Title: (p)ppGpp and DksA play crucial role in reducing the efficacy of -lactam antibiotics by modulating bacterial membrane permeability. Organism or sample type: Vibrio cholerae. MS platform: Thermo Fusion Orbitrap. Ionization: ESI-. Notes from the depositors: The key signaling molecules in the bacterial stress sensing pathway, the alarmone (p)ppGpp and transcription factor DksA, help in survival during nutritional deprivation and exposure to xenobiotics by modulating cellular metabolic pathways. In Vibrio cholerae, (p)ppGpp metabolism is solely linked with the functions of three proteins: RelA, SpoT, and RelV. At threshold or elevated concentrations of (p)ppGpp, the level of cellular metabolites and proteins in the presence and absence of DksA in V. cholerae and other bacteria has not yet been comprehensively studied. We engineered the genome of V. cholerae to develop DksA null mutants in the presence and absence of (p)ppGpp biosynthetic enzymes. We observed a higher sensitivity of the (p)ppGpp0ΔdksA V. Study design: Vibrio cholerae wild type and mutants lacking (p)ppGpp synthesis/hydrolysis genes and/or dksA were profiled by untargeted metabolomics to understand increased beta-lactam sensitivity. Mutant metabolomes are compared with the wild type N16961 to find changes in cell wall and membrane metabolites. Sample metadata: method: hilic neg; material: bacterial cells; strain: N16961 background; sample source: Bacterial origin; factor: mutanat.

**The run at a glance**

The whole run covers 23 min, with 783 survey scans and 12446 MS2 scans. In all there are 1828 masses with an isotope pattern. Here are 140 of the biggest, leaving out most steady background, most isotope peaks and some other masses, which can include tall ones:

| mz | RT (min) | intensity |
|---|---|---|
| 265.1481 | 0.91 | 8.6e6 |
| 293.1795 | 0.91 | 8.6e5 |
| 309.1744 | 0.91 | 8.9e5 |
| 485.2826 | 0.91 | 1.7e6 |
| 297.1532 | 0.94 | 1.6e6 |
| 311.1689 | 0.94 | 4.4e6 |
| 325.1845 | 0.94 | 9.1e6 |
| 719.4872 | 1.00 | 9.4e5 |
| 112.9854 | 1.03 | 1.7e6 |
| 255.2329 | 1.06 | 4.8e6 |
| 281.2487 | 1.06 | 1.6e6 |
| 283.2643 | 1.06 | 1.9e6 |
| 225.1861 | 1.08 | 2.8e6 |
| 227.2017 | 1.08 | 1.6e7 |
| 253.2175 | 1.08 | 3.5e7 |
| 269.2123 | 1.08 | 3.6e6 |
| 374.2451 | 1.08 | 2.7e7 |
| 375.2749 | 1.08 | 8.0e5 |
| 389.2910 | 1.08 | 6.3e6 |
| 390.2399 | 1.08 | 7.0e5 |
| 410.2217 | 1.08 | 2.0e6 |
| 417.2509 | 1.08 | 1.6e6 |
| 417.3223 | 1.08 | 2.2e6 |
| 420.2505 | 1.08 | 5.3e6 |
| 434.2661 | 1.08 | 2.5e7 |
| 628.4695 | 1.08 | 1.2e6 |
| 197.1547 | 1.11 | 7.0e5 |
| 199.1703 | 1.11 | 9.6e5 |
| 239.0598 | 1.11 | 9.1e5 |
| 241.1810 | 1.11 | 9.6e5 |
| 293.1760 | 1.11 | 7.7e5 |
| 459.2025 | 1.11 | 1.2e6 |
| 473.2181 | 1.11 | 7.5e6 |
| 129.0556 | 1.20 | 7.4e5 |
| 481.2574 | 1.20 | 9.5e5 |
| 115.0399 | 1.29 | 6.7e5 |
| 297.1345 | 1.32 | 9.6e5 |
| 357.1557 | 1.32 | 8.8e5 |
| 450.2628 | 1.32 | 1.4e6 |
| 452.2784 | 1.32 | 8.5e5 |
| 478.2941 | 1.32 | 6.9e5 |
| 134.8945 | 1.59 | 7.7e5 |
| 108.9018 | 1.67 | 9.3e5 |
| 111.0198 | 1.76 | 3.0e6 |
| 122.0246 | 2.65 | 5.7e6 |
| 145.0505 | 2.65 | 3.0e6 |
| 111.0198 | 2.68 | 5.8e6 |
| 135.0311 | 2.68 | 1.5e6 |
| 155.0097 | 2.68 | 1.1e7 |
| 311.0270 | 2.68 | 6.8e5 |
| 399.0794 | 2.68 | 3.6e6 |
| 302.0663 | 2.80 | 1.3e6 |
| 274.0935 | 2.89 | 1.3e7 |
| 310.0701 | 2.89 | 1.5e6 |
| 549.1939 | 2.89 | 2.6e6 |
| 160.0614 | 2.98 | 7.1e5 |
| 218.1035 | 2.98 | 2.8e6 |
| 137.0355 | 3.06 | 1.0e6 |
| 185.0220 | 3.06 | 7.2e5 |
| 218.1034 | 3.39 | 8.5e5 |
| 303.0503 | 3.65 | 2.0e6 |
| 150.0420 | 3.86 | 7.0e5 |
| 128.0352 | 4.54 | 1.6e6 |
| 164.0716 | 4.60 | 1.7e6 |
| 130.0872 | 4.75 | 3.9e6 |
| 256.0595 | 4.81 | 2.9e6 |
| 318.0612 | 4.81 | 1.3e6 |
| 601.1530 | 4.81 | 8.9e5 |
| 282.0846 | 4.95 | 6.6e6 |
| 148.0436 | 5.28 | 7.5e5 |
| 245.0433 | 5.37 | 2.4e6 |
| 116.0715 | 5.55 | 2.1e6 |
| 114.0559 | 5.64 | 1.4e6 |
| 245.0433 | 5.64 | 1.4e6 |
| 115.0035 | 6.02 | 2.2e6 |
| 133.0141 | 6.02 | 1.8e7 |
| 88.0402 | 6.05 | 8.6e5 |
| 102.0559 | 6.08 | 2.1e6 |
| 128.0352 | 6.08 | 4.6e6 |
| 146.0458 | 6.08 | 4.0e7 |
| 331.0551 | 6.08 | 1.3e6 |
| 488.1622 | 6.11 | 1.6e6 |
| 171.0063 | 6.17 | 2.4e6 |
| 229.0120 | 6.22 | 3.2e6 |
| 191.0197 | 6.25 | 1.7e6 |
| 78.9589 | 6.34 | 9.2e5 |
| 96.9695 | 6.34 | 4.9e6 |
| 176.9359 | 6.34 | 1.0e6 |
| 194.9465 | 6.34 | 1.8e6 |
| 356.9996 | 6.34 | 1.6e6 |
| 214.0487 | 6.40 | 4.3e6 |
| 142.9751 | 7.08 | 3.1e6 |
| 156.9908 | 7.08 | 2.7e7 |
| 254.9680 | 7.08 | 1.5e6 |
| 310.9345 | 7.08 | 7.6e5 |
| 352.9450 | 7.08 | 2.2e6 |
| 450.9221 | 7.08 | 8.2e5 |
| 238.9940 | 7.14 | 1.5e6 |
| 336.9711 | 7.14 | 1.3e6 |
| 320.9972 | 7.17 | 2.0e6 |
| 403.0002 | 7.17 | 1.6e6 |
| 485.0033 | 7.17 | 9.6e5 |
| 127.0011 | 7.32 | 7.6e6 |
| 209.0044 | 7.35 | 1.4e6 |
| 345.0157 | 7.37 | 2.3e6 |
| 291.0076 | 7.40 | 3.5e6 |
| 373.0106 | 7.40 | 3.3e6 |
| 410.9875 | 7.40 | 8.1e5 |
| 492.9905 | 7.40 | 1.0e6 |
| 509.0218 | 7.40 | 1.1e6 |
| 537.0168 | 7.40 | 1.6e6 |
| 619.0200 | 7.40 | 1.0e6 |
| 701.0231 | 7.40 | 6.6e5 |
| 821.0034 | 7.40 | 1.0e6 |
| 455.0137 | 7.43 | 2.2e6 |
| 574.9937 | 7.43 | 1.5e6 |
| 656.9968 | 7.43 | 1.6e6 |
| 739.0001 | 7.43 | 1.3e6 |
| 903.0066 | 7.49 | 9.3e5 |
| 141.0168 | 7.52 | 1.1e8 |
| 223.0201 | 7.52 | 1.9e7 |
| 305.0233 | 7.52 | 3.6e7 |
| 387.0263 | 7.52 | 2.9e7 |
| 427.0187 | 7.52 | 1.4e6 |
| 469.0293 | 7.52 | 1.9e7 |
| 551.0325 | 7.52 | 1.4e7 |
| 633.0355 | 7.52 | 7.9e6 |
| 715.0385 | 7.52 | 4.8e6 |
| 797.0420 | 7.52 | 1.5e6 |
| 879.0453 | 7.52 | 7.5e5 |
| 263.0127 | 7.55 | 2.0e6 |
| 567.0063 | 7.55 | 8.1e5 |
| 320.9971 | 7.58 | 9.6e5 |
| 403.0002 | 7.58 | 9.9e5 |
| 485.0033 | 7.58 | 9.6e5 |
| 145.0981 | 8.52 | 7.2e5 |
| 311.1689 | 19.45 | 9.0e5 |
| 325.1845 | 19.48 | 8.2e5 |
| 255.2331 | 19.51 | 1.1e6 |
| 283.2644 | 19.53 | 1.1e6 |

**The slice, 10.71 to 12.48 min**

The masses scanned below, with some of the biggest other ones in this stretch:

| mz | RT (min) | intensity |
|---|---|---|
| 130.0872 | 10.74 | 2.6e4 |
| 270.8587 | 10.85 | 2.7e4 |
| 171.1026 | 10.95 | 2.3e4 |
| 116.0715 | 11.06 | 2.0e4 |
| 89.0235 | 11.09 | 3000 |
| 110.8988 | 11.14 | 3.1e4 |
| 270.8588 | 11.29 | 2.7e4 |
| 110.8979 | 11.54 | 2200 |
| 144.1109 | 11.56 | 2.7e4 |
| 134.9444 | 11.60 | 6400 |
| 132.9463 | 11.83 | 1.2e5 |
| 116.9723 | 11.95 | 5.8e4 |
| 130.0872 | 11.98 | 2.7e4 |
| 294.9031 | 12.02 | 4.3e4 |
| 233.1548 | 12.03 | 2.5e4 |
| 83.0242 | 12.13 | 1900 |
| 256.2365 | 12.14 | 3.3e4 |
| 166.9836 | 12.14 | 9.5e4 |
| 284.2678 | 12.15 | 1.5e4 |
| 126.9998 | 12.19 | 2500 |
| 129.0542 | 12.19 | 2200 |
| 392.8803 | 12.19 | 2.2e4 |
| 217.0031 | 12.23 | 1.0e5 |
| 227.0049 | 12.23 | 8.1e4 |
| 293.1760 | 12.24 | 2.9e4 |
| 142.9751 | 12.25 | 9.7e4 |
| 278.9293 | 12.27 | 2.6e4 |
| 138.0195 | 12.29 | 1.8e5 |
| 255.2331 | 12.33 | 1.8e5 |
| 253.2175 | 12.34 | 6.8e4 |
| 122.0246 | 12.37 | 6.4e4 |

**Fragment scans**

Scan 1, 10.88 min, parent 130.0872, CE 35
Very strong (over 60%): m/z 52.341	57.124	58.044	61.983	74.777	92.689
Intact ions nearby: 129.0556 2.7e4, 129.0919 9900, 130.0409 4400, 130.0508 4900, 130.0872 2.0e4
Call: Tentative composition C6H12NO2-. This scan alone may not settle the call. Much of the strong signal is not assigned to this ion.

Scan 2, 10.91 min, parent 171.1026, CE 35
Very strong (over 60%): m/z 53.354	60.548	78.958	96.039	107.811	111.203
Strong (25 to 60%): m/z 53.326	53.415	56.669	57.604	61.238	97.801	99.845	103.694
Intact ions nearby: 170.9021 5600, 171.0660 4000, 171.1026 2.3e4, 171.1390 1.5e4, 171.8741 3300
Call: The ion is C9H15O3-. This scan alone may not settle the call. Much of the strong signal is not assigned to this ion. The spectrum may be mixed.

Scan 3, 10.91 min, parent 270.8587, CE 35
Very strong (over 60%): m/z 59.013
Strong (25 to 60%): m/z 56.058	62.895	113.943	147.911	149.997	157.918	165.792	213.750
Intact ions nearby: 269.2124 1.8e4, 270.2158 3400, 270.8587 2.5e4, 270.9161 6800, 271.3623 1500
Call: Likely inorganic or metal-containing ion.

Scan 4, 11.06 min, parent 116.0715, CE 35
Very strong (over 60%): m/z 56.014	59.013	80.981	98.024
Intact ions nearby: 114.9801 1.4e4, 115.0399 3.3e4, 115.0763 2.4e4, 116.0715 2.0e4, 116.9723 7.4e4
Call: Likely formula C5H11NO2 ([M-H]-, ion C5H10NO2-).
Peak assignments:
  56.014 C2H2NO- loss of C3H8O
  59.013 C2H3O2- loss of C3H7N

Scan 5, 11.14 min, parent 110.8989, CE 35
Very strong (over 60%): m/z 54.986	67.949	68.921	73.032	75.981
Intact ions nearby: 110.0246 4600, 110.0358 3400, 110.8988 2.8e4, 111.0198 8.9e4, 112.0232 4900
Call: Likely inorganic or metal-containing ion. The spectrum may be mixed.

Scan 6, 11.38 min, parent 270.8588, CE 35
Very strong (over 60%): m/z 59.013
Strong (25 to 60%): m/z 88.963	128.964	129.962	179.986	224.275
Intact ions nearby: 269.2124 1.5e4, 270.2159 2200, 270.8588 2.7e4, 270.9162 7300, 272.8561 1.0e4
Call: Likely inorganic or metal-containing ion.

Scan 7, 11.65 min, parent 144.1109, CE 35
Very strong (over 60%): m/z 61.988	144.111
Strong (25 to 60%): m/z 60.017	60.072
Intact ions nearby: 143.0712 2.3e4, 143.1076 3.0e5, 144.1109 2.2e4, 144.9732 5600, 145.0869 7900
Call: Tentative composition C8H15O2-. What was isolated is the M+1 isotope of that ion.

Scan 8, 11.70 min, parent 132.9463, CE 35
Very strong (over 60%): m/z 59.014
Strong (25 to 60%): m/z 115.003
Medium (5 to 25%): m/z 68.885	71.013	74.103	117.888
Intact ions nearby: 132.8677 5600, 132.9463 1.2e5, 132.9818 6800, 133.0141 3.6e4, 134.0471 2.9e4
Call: Formula: undetermined. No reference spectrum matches.

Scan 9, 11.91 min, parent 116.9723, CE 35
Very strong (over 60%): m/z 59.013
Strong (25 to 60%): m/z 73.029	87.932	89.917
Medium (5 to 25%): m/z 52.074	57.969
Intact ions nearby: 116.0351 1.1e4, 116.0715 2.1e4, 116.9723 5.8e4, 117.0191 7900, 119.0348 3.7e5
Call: Formula: undetermined. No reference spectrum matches.

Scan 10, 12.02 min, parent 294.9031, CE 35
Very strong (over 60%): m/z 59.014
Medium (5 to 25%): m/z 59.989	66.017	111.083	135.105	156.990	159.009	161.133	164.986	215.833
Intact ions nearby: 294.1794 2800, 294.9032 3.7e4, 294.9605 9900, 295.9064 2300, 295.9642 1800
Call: Likely salt cluster ion: C4H6O8ClK2-.

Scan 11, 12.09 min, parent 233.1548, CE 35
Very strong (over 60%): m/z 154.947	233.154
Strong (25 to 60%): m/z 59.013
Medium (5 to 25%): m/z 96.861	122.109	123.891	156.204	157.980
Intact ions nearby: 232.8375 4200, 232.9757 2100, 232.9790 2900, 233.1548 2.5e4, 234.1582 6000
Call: Tentative composition C15H21O2-. Much of the strong signal is not assigned to this ion.

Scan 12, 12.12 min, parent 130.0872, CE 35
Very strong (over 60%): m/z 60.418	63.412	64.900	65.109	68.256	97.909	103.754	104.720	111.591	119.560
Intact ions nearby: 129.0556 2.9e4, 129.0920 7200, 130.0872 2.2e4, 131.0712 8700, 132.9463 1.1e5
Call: Tentative composition C6H12NO2-. This scan alone may not settle the call. Much of the strong signal is not assigned to this ion.

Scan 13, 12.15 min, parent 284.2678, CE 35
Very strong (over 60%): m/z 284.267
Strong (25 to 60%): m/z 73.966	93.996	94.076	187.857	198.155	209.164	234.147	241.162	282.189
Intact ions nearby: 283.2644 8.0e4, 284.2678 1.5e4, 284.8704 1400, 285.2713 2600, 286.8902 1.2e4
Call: Tentative composition C18H35O2-. What was isolated is the M+1 isotope of that ion.

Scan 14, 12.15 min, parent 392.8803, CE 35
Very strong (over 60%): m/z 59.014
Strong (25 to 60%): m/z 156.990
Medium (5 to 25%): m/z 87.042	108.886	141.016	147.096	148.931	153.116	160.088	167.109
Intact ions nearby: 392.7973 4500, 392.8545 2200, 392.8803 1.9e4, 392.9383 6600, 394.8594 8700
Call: Formula: undetermined. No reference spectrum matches.

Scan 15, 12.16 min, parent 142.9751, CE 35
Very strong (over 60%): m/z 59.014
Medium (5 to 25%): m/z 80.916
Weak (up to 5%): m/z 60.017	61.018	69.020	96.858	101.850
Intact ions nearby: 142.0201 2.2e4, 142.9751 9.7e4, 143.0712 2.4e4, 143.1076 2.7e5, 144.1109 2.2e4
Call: Tentative composition C2H4ClO5-. This ion alone may not settle the call. The spectrum may be mixed.

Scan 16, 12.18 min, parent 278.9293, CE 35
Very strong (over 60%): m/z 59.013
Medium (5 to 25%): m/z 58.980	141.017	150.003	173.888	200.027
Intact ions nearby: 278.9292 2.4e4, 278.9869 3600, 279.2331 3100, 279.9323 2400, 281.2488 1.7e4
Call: Likely salt cluster ion: C4H6O8ClNaK-.

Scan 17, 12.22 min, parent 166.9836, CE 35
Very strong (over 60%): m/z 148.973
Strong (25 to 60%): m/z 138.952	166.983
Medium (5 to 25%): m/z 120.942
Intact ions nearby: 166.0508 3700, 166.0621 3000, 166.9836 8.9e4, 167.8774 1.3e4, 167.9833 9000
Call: Likely iron adduct ion: FeC3H11O2S-.

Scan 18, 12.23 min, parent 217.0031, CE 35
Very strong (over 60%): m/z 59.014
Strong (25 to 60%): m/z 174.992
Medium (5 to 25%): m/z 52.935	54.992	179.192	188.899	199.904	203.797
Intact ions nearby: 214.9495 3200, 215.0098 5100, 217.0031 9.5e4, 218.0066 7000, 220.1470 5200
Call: Precursor loses C2H2O to 174.992. Ranked ion formulas (unconfirmed): C4H11O6P2- 0.25; C5H5N4O4S- 0.09. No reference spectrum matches.

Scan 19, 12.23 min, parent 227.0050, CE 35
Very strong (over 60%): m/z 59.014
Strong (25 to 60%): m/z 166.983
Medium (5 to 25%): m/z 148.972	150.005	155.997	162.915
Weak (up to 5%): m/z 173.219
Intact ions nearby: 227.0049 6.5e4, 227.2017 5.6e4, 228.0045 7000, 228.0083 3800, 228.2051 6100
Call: Precursor loses C2H4O2 to 166.983. Formula: undetermined. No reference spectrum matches.

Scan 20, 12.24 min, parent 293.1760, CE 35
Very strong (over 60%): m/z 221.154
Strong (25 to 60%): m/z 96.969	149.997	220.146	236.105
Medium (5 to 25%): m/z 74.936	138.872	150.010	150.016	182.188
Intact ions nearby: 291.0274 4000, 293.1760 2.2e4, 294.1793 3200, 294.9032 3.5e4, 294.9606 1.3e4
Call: The ion is C17H25O4-. This scan alone may not settle the call.
Peak assignments:
  220.146 C14H20O2-•
  221.154 C14H21O2- loss of C3H4O2
  236.105 C13H16O4-•

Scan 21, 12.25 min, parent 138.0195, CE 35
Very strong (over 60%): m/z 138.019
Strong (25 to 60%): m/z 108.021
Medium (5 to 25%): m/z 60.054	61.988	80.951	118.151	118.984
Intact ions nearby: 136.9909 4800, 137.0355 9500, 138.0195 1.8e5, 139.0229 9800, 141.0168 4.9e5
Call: The ion is C6H4NO3-.

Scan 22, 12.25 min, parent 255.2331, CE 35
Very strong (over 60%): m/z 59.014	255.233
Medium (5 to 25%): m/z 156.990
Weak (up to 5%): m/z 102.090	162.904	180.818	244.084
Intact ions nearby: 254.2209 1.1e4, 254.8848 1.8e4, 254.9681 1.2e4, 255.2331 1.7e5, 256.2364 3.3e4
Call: Likely formula C16H32O2 ([M-H]-, ion C16H31O2-).
Possible structures for C16H32O2 [M-H]- (probability):
  Tetradecyl acetate, CCCCCCCCCCCCCCOC(C)=O: 0.25
  tetradecan-2-yl acetate, CCCCCCCCCCCCC(C)OC(C)=O: 0.05
  tetradecan-6-yl acetate, CCCCCCCCC(CCCCC)OC(C)=O: 0.04
  tetradecan-7-yl acetate, CCCCCCCC(CCCCCC)OC(C)=O: 0.04
  not listed: 0.62
Peak assignments:
  59.014 C2H3O2-
  255.233 C16H31O2- precursor

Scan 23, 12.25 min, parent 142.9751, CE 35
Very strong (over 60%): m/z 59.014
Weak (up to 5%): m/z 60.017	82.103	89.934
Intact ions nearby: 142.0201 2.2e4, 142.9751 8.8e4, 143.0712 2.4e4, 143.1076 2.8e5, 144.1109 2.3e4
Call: Tentative composition C2H4ClO5-. This ion alone may not settle the call. The spectrum may be mixed.

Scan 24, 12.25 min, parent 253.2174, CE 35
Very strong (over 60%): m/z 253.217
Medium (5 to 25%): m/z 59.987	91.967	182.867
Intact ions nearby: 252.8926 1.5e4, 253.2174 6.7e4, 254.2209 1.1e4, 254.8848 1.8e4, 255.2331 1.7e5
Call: Tentative composition C16H29O2-.

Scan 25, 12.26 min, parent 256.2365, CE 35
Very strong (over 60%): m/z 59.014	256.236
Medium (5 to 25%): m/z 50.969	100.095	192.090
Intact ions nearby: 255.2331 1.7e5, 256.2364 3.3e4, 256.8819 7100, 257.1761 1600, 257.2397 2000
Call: Likely formula C16H32O2 ([M-H]-, ion C16H31O2-). What was isolated is the M+1 isotope of that ion.

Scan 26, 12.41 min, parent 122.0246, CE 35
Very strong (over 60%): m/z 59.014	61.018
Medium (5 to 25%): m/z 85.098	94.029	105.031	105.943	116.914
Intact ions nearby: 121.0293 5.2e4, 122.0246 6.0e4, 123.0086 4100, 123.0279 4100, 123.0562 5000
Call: The ion is C6H4NO2-. This scan alone may not settle the call.

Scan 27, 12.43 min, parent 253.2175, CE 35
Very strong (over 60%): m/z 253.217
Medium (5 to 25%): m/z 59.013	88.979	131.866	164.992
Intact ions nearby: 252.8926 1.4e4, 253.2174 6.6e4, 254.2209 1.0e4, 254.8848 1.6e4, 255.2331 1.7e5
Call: Tentative composition C16H29O2-.

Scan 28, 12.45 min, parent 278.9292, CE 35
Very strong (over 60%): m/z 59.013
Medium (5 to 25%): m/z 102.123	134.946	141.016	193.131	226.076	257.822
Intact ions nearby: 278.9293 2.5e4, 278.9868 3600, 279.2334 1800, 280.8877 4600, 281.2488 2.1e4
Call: Likely salt cluster ion: C4H6O8ClNaK-. This scan alone may not settle the call.

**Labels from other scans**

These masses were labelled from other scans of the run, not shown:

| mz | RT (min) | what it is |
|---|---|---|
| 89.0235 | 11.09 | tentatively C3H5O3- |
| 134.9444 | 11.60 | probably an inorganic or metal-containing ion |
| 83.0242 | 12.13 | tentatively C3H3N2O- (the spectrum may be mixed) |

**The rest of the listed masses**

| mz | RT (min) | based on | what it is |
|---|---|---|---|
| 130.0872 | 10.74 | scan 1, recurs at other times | tentatively C6H12NO2- (the spectrum may be mixed) (perhaps background, or a peak's tail) |
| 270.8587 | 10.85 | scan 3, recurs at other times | probably an inorganic or metal-containing ion (perhaps background, or a peak's tail) |
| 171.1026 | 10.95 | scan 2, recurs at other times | probably C9H15O3- (the spectrum may be mixed) (perhaps background, or a peak's tail) |
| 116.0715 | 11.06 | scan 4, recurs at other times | probably C5H11NO2 [M-H]- (perhaps background, or a peak's tail) |
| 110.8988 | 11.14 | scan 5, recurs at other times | probably an inorganic or metal-containing ion (perhaps background, or a peak's tail) |
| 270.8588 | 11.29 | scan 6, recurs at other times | probably an inorganic or metal-containing ion (perhaps background, or a peak's tail) |
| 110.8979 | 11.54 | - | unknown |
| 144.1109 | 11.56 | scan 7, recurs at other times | perhaps an isotope peak of C8H15O2- (perhaps background, or a peak's tail) |
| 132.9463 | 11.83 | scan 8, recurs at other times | unknown (perhaps background, or a peak's tail) |
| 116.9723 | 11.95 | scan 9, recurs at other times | unknown (perhaps background, or a peak's tail) |
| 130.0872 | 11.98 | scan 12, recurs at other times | tentatively C6H12NO2- (the spectrum may be mixed) (perhaps background, or a peak's tail) |
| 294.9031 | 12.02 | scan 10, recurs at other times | probably a salt cluster ion (perhaps background, or a peak's tail) |
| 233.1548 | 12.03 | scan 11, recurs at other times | tentatively C15H21O2- (the spectrum may be mixed) (perhaps background, or a peak's tail) |
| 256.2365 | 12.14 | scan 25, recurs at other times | perhaps an isotope peak of C16H31O2- (perhaps background, or a peak's tail) |
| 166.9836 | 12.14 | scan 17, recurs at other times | probably an iron adduct ion (perhaps background, or a peak's tail) |
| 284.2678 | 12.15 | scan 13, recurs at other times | perhaps an isotope peak of C18H35O2- (perhaps background, or a peak's tail) |
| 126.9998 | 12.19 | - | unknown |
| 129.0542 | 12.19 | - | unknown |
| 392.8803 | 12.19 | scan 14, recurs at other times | unknown (perhaps background, or a peak's tail) |
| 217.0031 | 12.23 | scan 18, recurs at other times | unknown (perhaps background, or a peak's tail) |
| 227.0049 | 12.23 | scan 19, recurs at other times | unknown (perhaps background, or a peak's tail) |
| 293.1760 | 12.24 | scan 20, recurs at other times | probably C17H25O4- (perhaps background, or a peak's tail) |
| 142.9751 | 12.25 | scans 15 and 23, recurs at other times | tentatively C2H4ClO5- (the spectrum may be mixed) (perhaps background, or a peak's tail) |
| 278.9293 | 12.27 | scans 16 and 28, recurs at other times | probably a salt cluster ion (perhaps background, or a peak's tail) |
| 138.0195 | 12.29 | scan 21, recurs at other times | probably C6H4NO3- (perhaps background, or a peak's tail) |
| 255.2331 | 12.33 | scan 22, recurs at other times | probably C16H32O2 [M-H]- (perhaps background, or a peak's tail) |
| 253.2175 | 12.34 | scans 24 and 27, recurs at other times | tentatively C16H29O2- (perhaps background, or a peak's tail) |
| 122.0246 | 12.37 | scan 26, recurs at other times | probably C6H4NO2- (perhaps background, or a peak's tail) |